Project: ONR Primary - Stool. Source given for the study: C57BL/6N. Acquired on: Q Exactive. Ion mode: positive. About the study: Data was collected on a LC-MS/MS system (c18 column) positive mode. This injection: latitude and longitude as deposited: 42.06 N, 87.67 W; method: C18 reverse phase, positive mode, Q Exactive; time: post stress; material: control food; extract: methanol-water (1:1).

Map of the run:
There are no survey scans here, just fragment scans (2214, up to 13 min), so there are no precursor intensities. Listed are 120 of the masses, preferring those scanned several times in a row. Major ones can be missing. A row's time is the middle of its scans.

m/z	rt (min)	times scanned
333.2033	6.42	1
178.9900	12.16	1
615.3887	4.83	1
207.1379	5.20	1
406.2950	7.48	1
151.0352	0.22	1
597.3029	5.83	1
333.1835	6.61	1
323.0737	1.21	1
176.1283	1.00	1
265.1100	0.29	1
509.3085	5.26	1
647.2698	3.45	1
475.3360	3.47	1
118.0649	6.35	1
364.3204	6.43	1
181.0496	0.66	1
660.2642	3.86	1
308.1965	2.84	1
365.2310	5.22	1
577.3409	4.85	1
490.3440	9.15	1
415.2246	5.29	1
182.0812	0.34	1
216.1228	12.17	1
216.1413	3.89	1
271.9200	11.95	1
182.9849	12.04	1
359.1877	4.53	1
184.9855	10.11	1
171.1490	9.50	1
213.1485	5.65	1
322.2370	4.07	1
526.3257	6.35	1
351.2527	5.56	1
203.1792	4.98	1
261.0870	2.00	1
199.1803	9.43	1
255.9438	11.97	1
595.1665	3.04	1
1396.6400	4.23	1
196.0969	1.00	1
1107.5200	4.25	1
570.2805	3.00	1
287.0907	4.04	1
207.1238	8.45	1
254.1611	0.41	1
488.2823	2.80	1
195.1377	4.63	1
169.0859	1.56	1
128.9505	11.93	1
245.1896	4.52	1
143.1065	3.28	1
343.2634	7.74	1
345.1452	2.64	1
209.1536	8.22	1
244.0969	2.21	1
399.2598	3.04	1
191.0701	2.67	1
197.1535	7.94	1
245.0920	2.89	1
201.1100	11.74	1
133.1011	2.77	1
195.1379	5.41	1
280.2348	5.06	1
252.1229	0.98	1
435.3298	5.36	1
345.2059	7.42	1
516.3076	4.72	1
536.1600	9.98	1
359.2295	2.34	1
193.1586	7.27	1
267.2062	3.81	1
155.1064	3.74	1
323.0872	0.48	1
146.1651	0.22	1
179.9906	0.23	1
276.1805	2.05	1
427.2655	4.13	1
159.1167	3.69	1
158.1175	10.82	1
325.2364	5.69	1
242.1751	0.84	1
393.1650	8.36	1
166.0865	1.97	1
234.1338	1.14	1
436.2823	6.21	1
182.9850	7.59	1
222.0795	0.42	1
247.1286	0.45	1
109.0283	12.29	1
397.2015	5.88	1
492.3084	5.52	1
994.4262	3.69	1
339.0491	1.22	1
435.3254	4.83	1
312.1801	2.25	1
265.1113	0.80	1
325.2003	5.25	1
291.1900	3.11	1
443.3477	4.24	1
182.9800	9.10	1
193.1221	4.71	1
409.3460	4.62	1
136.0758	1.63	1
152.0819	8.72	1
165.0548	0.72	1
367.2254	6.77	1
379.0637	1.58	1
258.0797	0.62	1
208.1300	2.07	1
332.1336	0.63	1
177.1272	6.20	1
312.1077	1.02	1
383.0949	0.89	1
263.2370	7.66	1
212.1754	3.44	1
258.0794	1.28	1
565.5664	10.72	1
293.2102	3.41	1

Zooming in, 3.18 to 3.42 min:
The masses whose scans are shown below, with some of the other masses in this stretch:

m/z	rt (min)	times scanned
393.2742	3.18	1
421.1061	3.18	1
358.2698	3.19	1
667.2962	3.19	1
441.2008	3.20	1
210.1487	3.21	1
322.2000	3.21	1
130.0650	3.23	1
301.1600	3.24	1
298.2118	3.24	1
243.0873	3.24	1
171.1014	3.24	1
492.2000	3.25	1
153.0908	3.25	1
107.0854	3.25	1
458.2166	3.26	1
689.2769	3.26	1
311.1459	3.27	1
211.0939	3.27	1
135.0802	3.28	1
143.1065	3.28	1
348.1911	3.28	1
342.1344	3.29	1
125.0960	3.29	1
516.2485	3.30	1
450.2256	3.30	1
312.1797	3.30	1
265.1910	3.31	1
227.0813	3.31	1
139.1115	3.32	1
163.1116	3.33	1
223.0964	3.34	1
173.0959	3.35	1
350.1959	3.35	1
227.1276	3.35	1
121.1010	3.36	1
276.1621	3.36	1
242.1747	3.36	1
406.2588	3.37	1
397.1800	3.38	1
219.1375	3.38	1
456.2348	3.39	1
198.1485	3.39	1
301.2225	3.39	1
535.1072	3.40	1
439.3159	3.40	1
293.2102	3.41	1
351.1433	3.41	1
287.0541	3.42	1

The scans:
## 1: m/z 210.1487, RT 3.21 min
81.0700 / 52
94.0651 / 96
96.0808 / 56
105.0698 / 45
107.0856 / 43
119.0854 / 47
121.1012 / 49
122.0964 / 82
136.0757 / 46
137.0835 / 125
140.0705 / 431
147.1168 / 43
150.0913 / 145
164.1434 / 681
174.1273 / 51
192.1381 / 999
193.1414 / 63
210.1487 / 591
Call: C12H20NO2+; most likely C12H19NO2 as [M+H]+. No structure assigned.
Assigned peaks:
  m/z 81.0700 C6H9+ (loss of C6H11NO2)
  m/z 94.0651 C6H8N+ (loss of C6H12O2)
  m/z 96.0808 C6H10N+ (loss of C6H10O2)
  m/z 105.0698 C8H9+ (loss of C4H11NO2)
  m/z 107.0856 C8H11+ (loss of C4H9NO2)
  m/z 119.0854 C9H11+ (loss of C3H9NO2)
  m/z 121.1012 C9H13+ (loss of C3H7NO2)
  m/z 122.0964 C8H12N+ (loss of C4H8O2)
  m/z 136.0757 C8H10NO+ (loss of C4H10O)
  m/z 137.0835 C8H11NO+•
  m/z 140.0705 C7H10NO2+ (loss of C5H10)
  m/z 147.1168 C11H15+ (loss of CH5NO2)
  m/z 150.0913 C9H12NO+ (loss of C3H8O)
  m/z 164.1434 C11H18N+ (loss of CH2O2)
  m/z 174.1273 C12H16N+ (loss of 2 H2O)
  m/z 192.1381 C12H18NO+ (loss of H2O)
  m/z 210.1487 C12H20NO2+ precursor

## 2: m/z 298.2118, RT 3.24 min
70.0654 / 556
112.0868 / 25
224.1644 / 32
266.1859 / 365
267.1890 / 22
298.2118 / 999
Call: Neutral losses: CH4O to 266.1859. Ranked ion formulas (unconfirmed): C15H28N3O3+, score 0.75. The first would be C15H27N3O3 as [M+H]+. Under C15H28N3O3+: fragments: 266.1859 C14H24N3O2+, 224.1644 C13H22NO2+, 112.0868 C5H10N3+, 70.0654 C4H8N+. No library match.

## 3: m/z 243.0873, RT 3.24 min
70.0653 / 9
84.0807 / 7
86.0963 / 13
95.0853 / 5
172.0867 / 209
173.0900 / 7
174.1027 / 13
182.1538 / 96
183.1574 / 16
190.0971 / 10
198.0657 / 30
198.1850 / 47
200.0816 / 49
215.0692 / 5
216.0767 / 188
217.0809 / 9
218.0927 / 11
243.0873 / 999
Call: Likely lumichrome, Cc1cc2nc3[nH]c(=O)[nH]c(=O)c3nc2cc1C (C12H10N4O2, [M+H]+). Class: Pteridines and derivatives.
Chance of each structure for C12H10N4O2 [M+H]+:
  87% lumichrome, Cc1cc2nc3[nH]c(=O)[nH]c(=O)c3nc2cc1C
  13% something else
Assigned peaks:
  m/z 172.0867 C10H10N3+ (loss of C2HNO2)
  m/z 198.0657 C11H8N3O+ (loss of CH3NO)
  m/z 200.0816 C11H10N3O+ (loss of HNCO)
  m/z 216.0767 C11H10N3O2+ (loss of HCN)
  m/z 243.0873 C12H11N4O2+ precursor

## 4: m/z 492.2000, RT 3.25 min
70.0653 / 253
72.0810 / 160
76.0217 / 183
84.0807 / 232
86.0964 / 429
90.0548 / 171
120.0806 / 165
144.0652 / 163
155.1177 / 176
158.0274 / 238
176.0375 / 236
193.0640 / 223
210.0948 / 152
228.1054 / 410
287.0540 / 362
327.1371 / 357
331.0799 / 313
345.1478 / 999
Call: Best ion formula, uncertain: C20H34N3O9S+.
Assigned peaks:
  m/z 70.0653 C4H8N+
  m/z 72.0810 C4H10N+
  m/z 76.0217 C2H6NS+
  m/z 84.0807 C5H10N+
  m/z 86.0964 C5H12N+
  m/z 90.0548 C3H8NO2+
  m/z 120.0806 C8H10N+
  m/z 144.0652 C6H10NO3+
  m/z 155.1177 C8H15N2O+
  m/z 158.0274 C6H8NO2S+
  m/z 176.0375 C6H10NO3S+
  m/z 210.0948 C11H16NOS+
  m/z 228.1054 C11H18NO2S+
  m/z 287.0540 C7H15N2O8S+
  m/z 327.1371 C15H23N2O4S+ (loss of C5H11NO5)
  m/z 331.0799 C9H19N2O9S+ (loss of C11H15N)
  m/z 345.1478 C15H25N2O5S+ (loss of C5H9NO4)

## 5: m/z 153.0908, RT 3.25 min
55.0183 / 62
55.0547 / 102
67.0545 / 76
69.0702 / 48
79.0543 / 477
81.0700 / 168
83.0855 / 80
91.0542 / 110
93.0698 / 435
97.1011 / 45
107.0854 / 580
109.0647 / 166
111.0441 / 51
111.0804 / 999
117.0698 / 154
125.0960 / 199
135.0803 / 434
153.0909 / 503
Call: Composition C9H13O2+; not identified further.
Assigned peaks:
  m/z 55.0183 C3H3O+ (loss of C6H10O)
  m/z 55.0547 C4H7+ (loss of C5H6O2)
  m/z 67.0545 C5H7+ (loss of C4H6O2)
  m/z 69.0702 C5H9+ (loss of C4H4O2)
  m/z 79.0543 C6H7+ (loss of C3H6O2)
  m/z 81.0700 C6H9+ (loss of C3H4O2)
  m/z 83.0855 C6H11+ (loss of C3H2O2)
  m/z 91.0542 C7H7+ (loss of C2H6O2)
  m/z 93.0698 C7H9+ (loss of C2H4O2)
  m/z 97.1011 C7H13+ (loss of C2O2)
  m/z 107.0854 C8H11+ (loss of CH2O2)
  m/z 109.0647 C7H9O+ (loss of C2H4O)
  m/z 111.0441 C6H7O2+ (loss of C3H6)
  m/z 111.0804 C7H11O+ (loss of C2H2O)
  m/z 117.0698 C9H9+ (loss of 2 H2O)
  m/z 125.0960 C8H13O+ (loss of CO)
  m/z 135.0803 C9H11O+ (loss of H2O)
  m/z 153.0909 C9H13O2+ precursor

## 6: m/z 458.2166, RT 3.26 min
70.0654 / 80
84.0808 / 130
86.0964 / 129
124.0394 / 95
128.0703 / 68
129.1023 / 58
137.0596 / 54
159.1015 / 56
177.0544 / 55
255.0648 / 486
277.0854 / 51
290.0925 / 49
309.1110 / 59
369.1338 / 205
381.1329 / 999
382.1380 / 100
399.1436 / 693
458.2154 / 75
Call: Neutral losses: C3H9N to 399.1436. Ranked ion formulas (unconfirmed): C25H32NO7+, score 0.71. Under C25H32NO7+: assigned product ions: 399.1436 C22H23O7+, 381.1329 C22H21O6+, 369.1338 C21H21O6+, 309.1110 C19H17O4+, 255.0648 C15H11O4+, 177.0544 C10H9O3+, 159.1015 C8H15O3+, 137.0596 C8H9O2+. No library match.

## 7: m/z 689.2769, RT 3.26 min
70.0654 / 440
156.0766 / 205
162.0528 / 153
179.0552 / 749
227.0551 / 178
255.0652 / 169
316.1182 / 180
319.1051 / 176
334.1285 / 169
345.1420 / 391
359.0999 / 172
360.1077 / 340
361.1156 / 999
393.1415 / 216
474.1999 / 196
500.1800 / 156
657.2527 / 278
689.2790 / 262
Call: Best ion formula, uncertain: C34H42N4NaO10+.
Chance of each structure for C34H42N4O10 [M+Na]+:
  14% COC(=O)C1C(=O)c2c([nH]c(CC3NC(=O)C(C)=C3CCO)c2C)C1c1[nH]c(CC2NC(=O)C(C(O)CO)=C2C)c(C)c1CCC(=O)O (in silico)
  86% something else
Assigned peaks:
  m/z 70.0654 C4H8N+
  m/z 156.0766 C6H10N3O2+
  m/z 162.0528 C7H9NNaO2+
  m/z 179.0552 C6H11O6+
  m/z 227.0551 C10H11O6+
  m/z 316.1182 C17H18NO5+
  m/z 334.1285 C17H20NO6+
  m/z 360.1077 C18H18NO7+
  m/z 474.1999 C25H29N3NaO5+
  m/z 657.2527 C33H38N4NaO9+ (loss of CH4O)
  m/z 689.2790 C34H42N4NaO10+ precursor

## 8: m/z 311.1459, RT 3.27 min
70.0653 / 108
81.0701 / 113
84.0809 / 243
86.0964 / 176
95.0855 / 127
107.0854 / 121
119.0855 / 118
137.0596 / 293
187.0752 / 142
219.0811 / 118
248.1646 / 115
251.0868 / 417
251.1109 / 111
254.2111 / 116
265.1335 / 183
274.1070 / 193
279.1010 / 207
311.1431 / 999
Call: By mass alone: 119.0855 C9H11+, 107.0854 C8H11+, 95.0855 C7H11+, 86.0964 C5H12N+, 84.0809 C5H10N+, 81.0701 C6H9+, 70.0653 C4H8N+. Often a marker: 86.0964 (leucine or isoleucine immonium), 84.0809 (lysine or pipecolate immonium), 70.0653 (proline immonium); isomers are possible. No confident formula. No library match.

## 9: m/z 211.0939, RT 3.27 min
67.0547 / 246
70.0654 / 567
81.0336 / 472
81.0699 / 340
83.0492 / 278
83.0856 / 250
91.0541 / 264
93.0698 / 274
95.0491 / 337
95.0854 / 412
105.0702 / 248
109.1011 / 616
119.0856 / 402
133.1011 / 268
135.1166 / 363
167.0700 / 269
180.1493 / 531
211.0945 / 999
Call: By mass alone: 109.1011 C8H13+, 95.0854 C7H11+, 83.0856 C6H11+, 83.0492 C5H7O+, 81.0699 C6H9+, 70.0654 C4H8N+, 67.0547 C5H7+. Often a marker: 70.0654 (proline immonium); isomers are possible. No confident formula. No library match.

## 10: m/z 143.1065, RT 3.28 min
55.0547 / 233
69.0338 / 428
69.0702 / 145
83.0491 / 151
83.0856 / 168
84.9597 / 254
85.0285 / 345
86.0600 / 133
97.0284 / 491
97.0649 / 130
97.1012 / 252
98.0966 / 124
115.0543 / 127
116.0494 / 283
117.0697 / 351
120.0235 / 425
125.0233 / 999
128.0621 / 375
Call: C8H15O2+; most likely C8H14O2 as [M+H]+. No structure assigned.

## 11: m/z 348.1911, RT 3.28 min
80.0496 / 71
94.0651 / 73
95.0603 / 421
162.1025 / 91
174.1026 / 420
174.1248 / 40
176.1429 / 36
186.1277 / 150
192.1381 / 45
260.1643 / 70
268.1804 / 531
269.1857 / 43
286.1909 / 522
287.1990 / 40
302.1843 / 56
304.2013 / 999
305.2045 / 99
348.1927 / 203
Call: Ion C18H26N3O4+; neutral C18H25N3O4, RDBE 8; structure open.
Assigned peaks:
  m/z 80.0496 C5H6N+
  m/z 94.0651 C6H8N+
  m/z 95.0603 C5H7N2+
  m/z 162.1025 C9H12N3+ (loss of C9H14O4)
  m/z 174.1026 C10H12N3+ (loss of C8H14O4)
  m/z 186.1277 C13H16N+ (loss of C5H10N2O4)
  m/z 192.1381 C12H18NO+ (loss of C6H8N2O3)
  m/z 260.1643 C16H22NO2+ (loss of C2H4N2O2)
  m/z 268.1804 C17H22N3+ (loss of CH4O4)
  m/z 286.1909 C17H24N3O+ (loss of CH2O3)
  m/z 304.2013 C17H26N3O2+ (loss of CO2)
  m/z 348.1927 C18H26N3O4+ precursor

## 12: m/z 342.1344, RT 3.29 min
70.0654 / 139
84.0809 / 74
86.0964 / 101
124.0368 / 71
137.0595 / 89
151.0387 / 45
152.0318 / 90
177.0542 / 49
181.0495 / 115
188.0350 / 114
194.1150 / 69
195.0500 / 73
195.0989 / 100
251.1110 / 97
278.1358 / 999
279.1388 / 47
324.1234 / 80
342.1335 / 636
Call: By mass alone: 86.0964 C5H12N+, 84.0809 C5H10N+, 70.0654 C4H8N+. Ranked ion formulas (unconfirmed): C14H25NNaO5S+, score 0.41. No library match.

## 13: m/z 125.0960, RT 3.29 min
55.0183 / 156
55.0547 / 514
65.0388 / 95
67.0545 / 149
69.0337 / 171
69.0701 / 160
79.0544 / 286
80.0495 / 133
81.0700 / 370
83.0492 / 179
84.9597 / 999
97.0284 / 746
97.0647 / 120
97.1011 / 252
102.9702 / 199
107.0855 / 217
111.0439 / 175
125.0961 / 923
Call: Comes out with scan 10, and together they fit one molecule, C8H14O2, as [M+H]+ there and [M+H-H2O]+ here. So this ion is probably C8H13O+.
Assigned peaks:
  m/z 55.0183 C3H3O+ (loss of C5H10)
  m/z 55.0547 C4H7+ (loss of C4H6O)
  m/z 65.0388 C5H5+ (loss of C3H8O)
  m/z 67.0545 C5H7+ (loss of C3H6O)
  m/z 69.0337 C4H5O+ (loss of C4H8)
  m/z 69.0701 C5H9+ (loss of C3H4O)
  m/z 79.0544 C6H7+ (loss of C2H6O)
  m/z 81.0700 C6H9+ (loss of C2H4O)
  m/z 83.0492 C5H7O+ (loss of C3H6)
  m/z 97.0647 C6H9O+ (loss of C2H4)
  m/z 97.1011 C7H13+ (loss of CO)
  m/z 107.0855 C8H11+ (loss of H2O)
  m/z 125.0961 C8H13O+ precursor

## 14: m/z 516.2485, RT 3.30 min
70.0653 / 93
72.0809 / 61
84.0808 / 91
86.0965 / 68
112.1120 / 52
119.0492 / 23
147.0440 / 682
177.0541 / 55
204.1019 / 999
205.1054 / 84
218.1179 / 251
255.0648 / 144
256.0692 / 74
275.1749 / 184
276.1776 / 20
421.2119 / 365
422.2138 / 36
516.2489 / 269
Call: By mass alone: 112.1120 C7H14N+, 86.0965 C5H12N+, 84.0808 C5H10N+, 72.0809 C4H10N+, 70.0653 C4H8N+. No confident formula. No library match.

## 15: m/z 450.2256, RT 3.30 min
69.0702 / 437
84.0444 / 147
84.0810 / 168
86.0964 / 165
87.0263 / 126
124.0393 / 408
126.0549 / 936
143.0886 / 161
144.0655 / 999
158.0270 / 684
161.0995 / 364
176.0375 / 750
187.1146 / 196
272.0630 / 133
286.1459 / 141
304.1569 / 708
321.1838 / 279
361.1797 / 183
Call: C19H36N3O7S+; most likely C19H35N3O7S as [M+H]+. No structure assigned.
Assigned peaks:
  m/z 69.0702 C5H9+
  m/z 84.0444 C4H6NO+
  m/z 84.0810 C5H10N+
  m/z 86.0964 C5H12N+
  m/z 87.0263 C4H7S+
  m/z 124.0393 C6H6NO2+
  m/z 126.0549 C6H8NO2+
  m/z 143.0886 C8H15S+
  m/z 144.0655 C6H10NO3+
  m/z 158.0270 C6H8NO2S+
  m/z 161.0995 C8H17OS+
  m/z 176.0375 C6H10NO3S+
  m/z 187.1146 C10H19OS+
  m/z 286.1459 C14H24NO3S+ (loss of C5H12N2O4)
  m/z 304.1569 C14H26NO4S+ (loss of C5H10N2O3)
  m/z 321.1838 C14H29N2O4S+ (loss of C5H7NO3)
  m/z 361.1797 C16H29N2O5S+ (loss of C3H7NO2)

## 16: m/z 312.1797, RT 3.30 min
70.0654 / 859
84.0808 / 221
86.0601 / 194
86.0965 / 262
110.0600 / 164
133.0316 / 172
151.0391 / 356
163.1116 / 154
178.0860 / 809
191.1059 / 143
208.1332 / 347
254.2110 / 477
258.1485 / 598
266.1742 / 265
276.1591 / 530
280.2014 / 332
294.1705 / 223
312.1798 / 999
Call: Best ion formula, uncertain: C16H26NO5+.
Assigned peaks:
  m/z 70.0654 C4H8N+
  m/z 84.0808 C5H10N+
  m/z 86.0601 C4H8NO+
  m/z 86.0965 C5H12N+
  m/z 110.0600 C6H8NO+
  m/z 151.0391 C8H7O3+ (loss of C8H19NO2)
  m/z 163.1116 C11H15O+ (loss of C5H11NO4)
  m/z 178.0860 C10H12NO2+ (loss of C6H14O3)
  m/z 191.1059 C12H15O2+ (loss of C4H11NO3)
  m/z 208.1332 C12H18NO2+ (loss of C4H8O3)
  m/z 258.1485 C16H20NO2+ (loss of 3 H2O)
  m/z 266.1742 C15H24NO3+ (loss of CH2O2)
  m/z 276.1591 C16H22NO3+ (loss of 2 H2O)
  m/z 294.1705 C16H24NO4+ (loss of H2O)
  m/z 312.1798 C16H26NO5+ precursor

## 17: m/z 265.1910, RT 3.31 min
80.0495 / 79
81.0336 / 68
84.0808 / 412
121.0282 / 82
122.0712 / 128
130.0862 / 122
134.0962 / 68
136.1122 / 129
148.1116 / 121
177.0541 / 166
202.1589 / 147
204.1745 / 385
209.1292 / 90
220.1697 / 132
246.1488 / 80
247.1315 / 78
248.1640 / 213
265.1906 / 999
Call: Best ion formula, uncertain: C15H25N2O2+. This scan alone may not settle the call.
Assigned peaks:
  m/z 80.0495 C5H6N+ (loss of C10H19NO2)
  m/z 81.0336 C5H5O+ (loss of C10H20N2O)
  m/z 84.0808 C5H10N+ (loss of C10H15NO2)
  m/z 121.0282 C7H5O2+ (loss of C8H20N2)
  m/z 130.0862 C6H12NO2+ (loss of C9H13N)
  m/z 134.0962 C9H12N+ (loss of C6H13NO2)
  m/z 136.1122 C9H14N+ (loss of C6H11NO2)
  m/z 148.1116 C10H14N+ (loss of C5H11NO2)
  m/z 202.1589 C14H20N+ (loss of CH5NO2)
  m/z 204.1745 C14H22N+ (loss of CH3NO2)
  m/z 209.1292 C11H17N2O2+ (loss of C4H8)
  m/z 220.1697 C14H22NO+ (loss of CH3NO)
  m/z 248.1640 C15H22NO2+ (loss of NH3)
  m/z 265.1906 C15H25N2O2+ precursor

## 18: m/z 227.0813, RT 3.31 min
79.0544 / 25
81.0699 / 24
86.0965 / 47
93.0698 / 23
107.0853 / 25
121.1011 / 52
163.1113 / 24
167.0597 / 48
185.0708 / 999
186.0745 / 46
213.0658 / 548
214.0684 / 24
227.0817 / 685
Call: Tentatively methyl 9H-pyrido[3,4-b]indole-3-carboxylate, COC(=O)c1cc2c(cn1)[nH]c1ccccc12 (C13H10N2O2, [M+H]+).
Chance of each structure for C13H10N2O2 [M+H]+:
  61% methyl 9H-pyrido[3,4-b]indole-3-carboxylate, COC(=O)c1cc2c(cn1)[nH]c1ccccc12
  12% COC(=O)c1nccc2c1[nH]c1ccccc12
  27% something else
Assigned peaks:
  m/z 167.0597 C11H7N2+ (loss of C2H4O2)
  m/z 185.0708 C11H9N2O+ (loss of C2H2O)
  m/z 213.0658 C12H9N2O2+ (loss of CH2)
  m/z 227.0817 C13H11N2O2+ precursor

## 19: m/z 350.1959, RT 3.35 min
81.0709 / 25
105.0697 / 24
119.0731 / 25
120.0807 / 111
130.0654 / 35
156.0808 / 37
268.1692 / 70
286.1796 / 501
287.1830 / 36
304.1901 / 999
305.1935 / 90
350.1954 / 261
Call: C19H28NO5+; most likely C19H27NO5 as [M+H]+. No structure assigned.
Assigned peaks:
  m/z 120.0807 C8H10N+
  m/z 268.1692 C18H22NO+
  m/z 286.1796 C18H24NO2+ (loss of CH2O2 + H2O)
  m/z 304.1901 C18H26NO3+ (loss of CH2O2)
  m/z 350.1954 C19H28NO5+ precursor

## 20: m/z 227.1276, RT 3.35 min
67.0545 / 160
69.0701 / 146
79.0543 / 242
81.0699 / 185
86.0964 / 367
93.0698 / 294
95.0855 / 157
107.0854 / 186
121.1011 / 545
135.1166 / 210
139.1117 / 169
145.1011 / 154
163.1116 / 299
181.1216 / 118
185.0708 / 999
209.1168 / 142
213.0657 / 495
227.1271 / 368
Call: Neutral losses: H2O to 209.1168, CH2O2 + H2O to 163.1116, C5H8O4 to 95.0855, C6H10O4 to 81.0699. By mass alone: 163.1116 C11H15O+, 139.1117 C9H15O+, 135.1166 C10H15+, 121.1011 C9H13+, 107.0854 C8H11+, 95.0855 C7H11+, 93.0698 C7H9+, 86.0964 C5H12N+, 81.0699 C6H9+, 79.0543 C6H7+, 69.0701 C5H9+, 67.0545 C5H7+. Often a marker: 86.0964 (leucine or isoleucine immonium); isomers are possible. No confident formula. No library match.

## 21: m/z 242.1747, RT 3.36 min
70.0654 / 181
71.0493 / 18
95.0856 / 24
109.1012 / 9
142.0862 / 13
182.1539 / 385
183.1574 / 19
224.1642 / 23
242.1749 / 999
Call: Composition C13H24NO3+; not identified further.
Assigned peaks:
  m/z 70.0654 C4H8N+ (loss of C9H16O3)
  m/z 71.0493 C4H7O+ (loss of C9H17NO2)
  m/z 95.0856 C7H11+ (loss of C6H13NO3)
  m/z 182.1539 C11H20NO+ (loss of C2H4O2)
  m/z 224.1642 C13H22NO2+ (loss of H2O)
  m/z 242.1749 C13H24NO3+ precursor

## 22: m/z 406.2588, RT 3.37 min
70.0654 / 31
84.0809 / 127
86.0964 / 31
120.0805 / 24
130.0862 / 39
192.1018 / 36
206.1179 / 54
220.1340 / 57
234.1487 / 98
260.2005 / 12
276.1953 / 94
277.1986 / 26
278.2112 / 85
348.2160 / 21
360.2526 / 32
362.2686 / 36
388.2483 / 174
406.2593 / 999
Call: Composition C23H36NO5+; not identified further.
Assigned peaks:
  m/z 70.0654 C4H8N+
  m/z 84.0809 C5H10N+
  m/z 86.0964 C5H12N+
  m/z 120.0805 C8H10N+
  m/z 130.0862 C6H12NO2+
  m/z 192.1018 C11H14NO2+
  m/z 206.1179 C12H16NO2+
  m/z 220.1340 C13H18NO2+ (loss of C10H18O3)
  m/z 234.1487 C14H20NO2+ (loss of C9H16O3)
  m/z 260.2005 C17H26NO+ (loss of C6H10O4)
  m/z 276.1953 C17H26NO2+ (loss of C6H10O3)
  m/z 278.2112 C17H28NO2+ (loss of C6H8O3)
  m/z 348.2160 C20H30NO4+ (loss of C3H6O)
  m/z 360.2526 C22H34NO3+ (loss of CH2O2)
  m/z 362.2686 C22H36NO3+ (loss of CO2)
  m/z 388.2483 C23H34NO4+ (loss of H2O)
  m/z 406.2593 C23H36NO5+ precursor

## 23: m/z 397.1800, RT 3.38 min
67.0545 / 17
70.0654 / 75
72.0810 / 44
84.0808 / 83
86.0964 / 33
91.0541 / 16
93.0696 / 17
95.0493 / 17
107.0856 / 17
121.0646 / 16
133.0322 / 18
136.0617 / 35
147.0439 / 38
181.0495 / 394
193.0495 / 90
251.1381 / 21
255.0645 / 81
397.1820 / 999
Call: By mass alone: 136.0617 C5H6N5+, 86.0964 C5H12N+, 84.0808 C5H10N+, 72.0810 C4H10N+, 70.0654 C4H8N+. Often a marker: 84.0808 (lysine or pipecolate immonium), 70.0654 (proline immonium); isomers are possible. No confident formula. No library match.

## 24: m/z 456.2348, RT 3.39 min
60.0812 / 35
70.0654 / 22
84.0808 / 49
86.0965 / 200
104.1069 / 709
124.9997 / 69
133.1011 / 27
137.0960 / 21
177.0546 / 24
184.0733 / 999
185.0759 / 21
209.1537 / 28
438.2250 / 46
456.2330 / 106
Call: C19H39NO9P+; most likely C19H38NO9P as [M+H]+. No structure assigned.
Chance of each structure for C19H38NO9P [M+H]+:
  13% CCOC(=O)CCCCCCCC(=O)OCC(O)COP(=O)([O-])OCC[N+](C)(C)C (in silico)
  87% something else
Assigned peaks:
  m/z 84.0808 C5H10N+
  m/z 86.0965 C5H12N+
  m/z 104.1069 C5H14NO+
  m/z 124.9997 C2H6O4P+
  m/z 184.0733 C5H15NO4P+
  m/z 438.2250 C19H37NO8P+ (loss of H2O)
  m/z 456.2330 C19H39NO9P+ precursor

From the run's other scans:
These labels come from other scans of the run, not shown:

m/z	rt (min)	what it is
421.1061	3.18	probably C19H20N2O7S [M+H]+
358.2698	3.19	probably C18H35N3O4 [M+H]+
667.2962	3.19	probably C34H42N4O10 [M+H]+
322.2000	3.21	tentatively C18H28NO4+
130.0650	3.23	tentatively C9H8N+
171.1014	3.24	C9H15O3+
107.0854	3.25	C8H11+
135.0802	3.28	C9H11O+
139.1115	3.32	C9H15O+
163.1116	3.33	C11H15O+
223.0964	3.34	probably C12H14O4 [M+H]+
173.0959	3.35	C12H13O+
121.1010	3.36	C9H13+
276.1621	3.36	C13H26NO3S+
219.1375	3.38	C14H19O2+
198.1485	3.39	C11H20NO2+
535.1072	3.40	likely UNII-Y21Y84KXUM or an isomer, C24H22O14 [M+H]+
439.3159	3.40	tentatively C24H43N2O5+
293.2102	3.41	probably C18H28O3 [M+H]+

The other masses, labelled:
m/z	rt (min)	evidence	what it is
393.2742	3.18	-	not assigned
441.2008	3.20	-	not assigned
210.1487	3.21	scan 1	probably C12H19NO2 [M+H]+
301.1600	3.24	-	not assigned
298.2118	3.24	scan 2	not assigned
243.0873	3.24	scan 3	likely lumichrome, C12H10N4O2 [M+H]+
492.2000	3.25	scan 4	tentatively C20H34N3O9S+
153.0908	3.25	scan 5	C9H13O2+
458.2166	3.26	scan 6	not assigned
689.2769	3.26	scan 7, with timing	probably [M+Na]+ of the molecule that gives 667.2962 (C34H42N4O10)
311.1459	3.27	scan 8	not assigned
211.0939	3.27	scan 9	not assigned
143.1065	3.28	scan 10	probably C8H14O2 [M+H]+
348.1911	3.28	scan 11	C18H26N3O4+
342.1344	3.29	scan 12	not assigned
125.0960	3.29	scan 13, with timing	probably [M+H-H2O]+ of the molecule that gives 143.1065 (C8H14O2)
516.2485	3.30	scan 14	not assigned
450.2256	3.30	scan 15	probably C19H35N3O7S [M+H]+
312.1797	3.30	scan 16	tentatively C16H26NO5+
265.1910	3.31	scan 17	tentatively C15H25N2O2+
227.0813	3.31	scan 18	tentatively methyl 9H-pyrido[3,4-b]indole-3-carboxylate, C13H10N2O2 [M+H]+
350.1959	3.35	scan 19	probably C19H27NO5 [M+H]+
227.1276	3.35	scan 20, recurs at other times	not assigned (perhaps background, or a peak's tail)
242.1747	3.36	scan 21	C13H24NO3+
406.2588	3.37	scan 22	C23H36NO5+
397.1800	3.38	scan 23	not assigned
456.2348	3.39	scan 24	probably C19H38NO9P [M+H]+
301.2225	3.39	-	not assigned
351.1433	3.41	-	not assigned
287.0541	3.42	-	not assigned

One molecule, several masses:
- At 3.19 min, 2 masses probably come from one molecule, C34H42N4O10: 667.2962 [M+H]+ and 689.2769 [M+Na]+.
- At 3.28 min, 2 masses probably come from one molecule, C8H14O2: 143.1065 [M+H]+ and 125.0960 [M+H-H2O]+.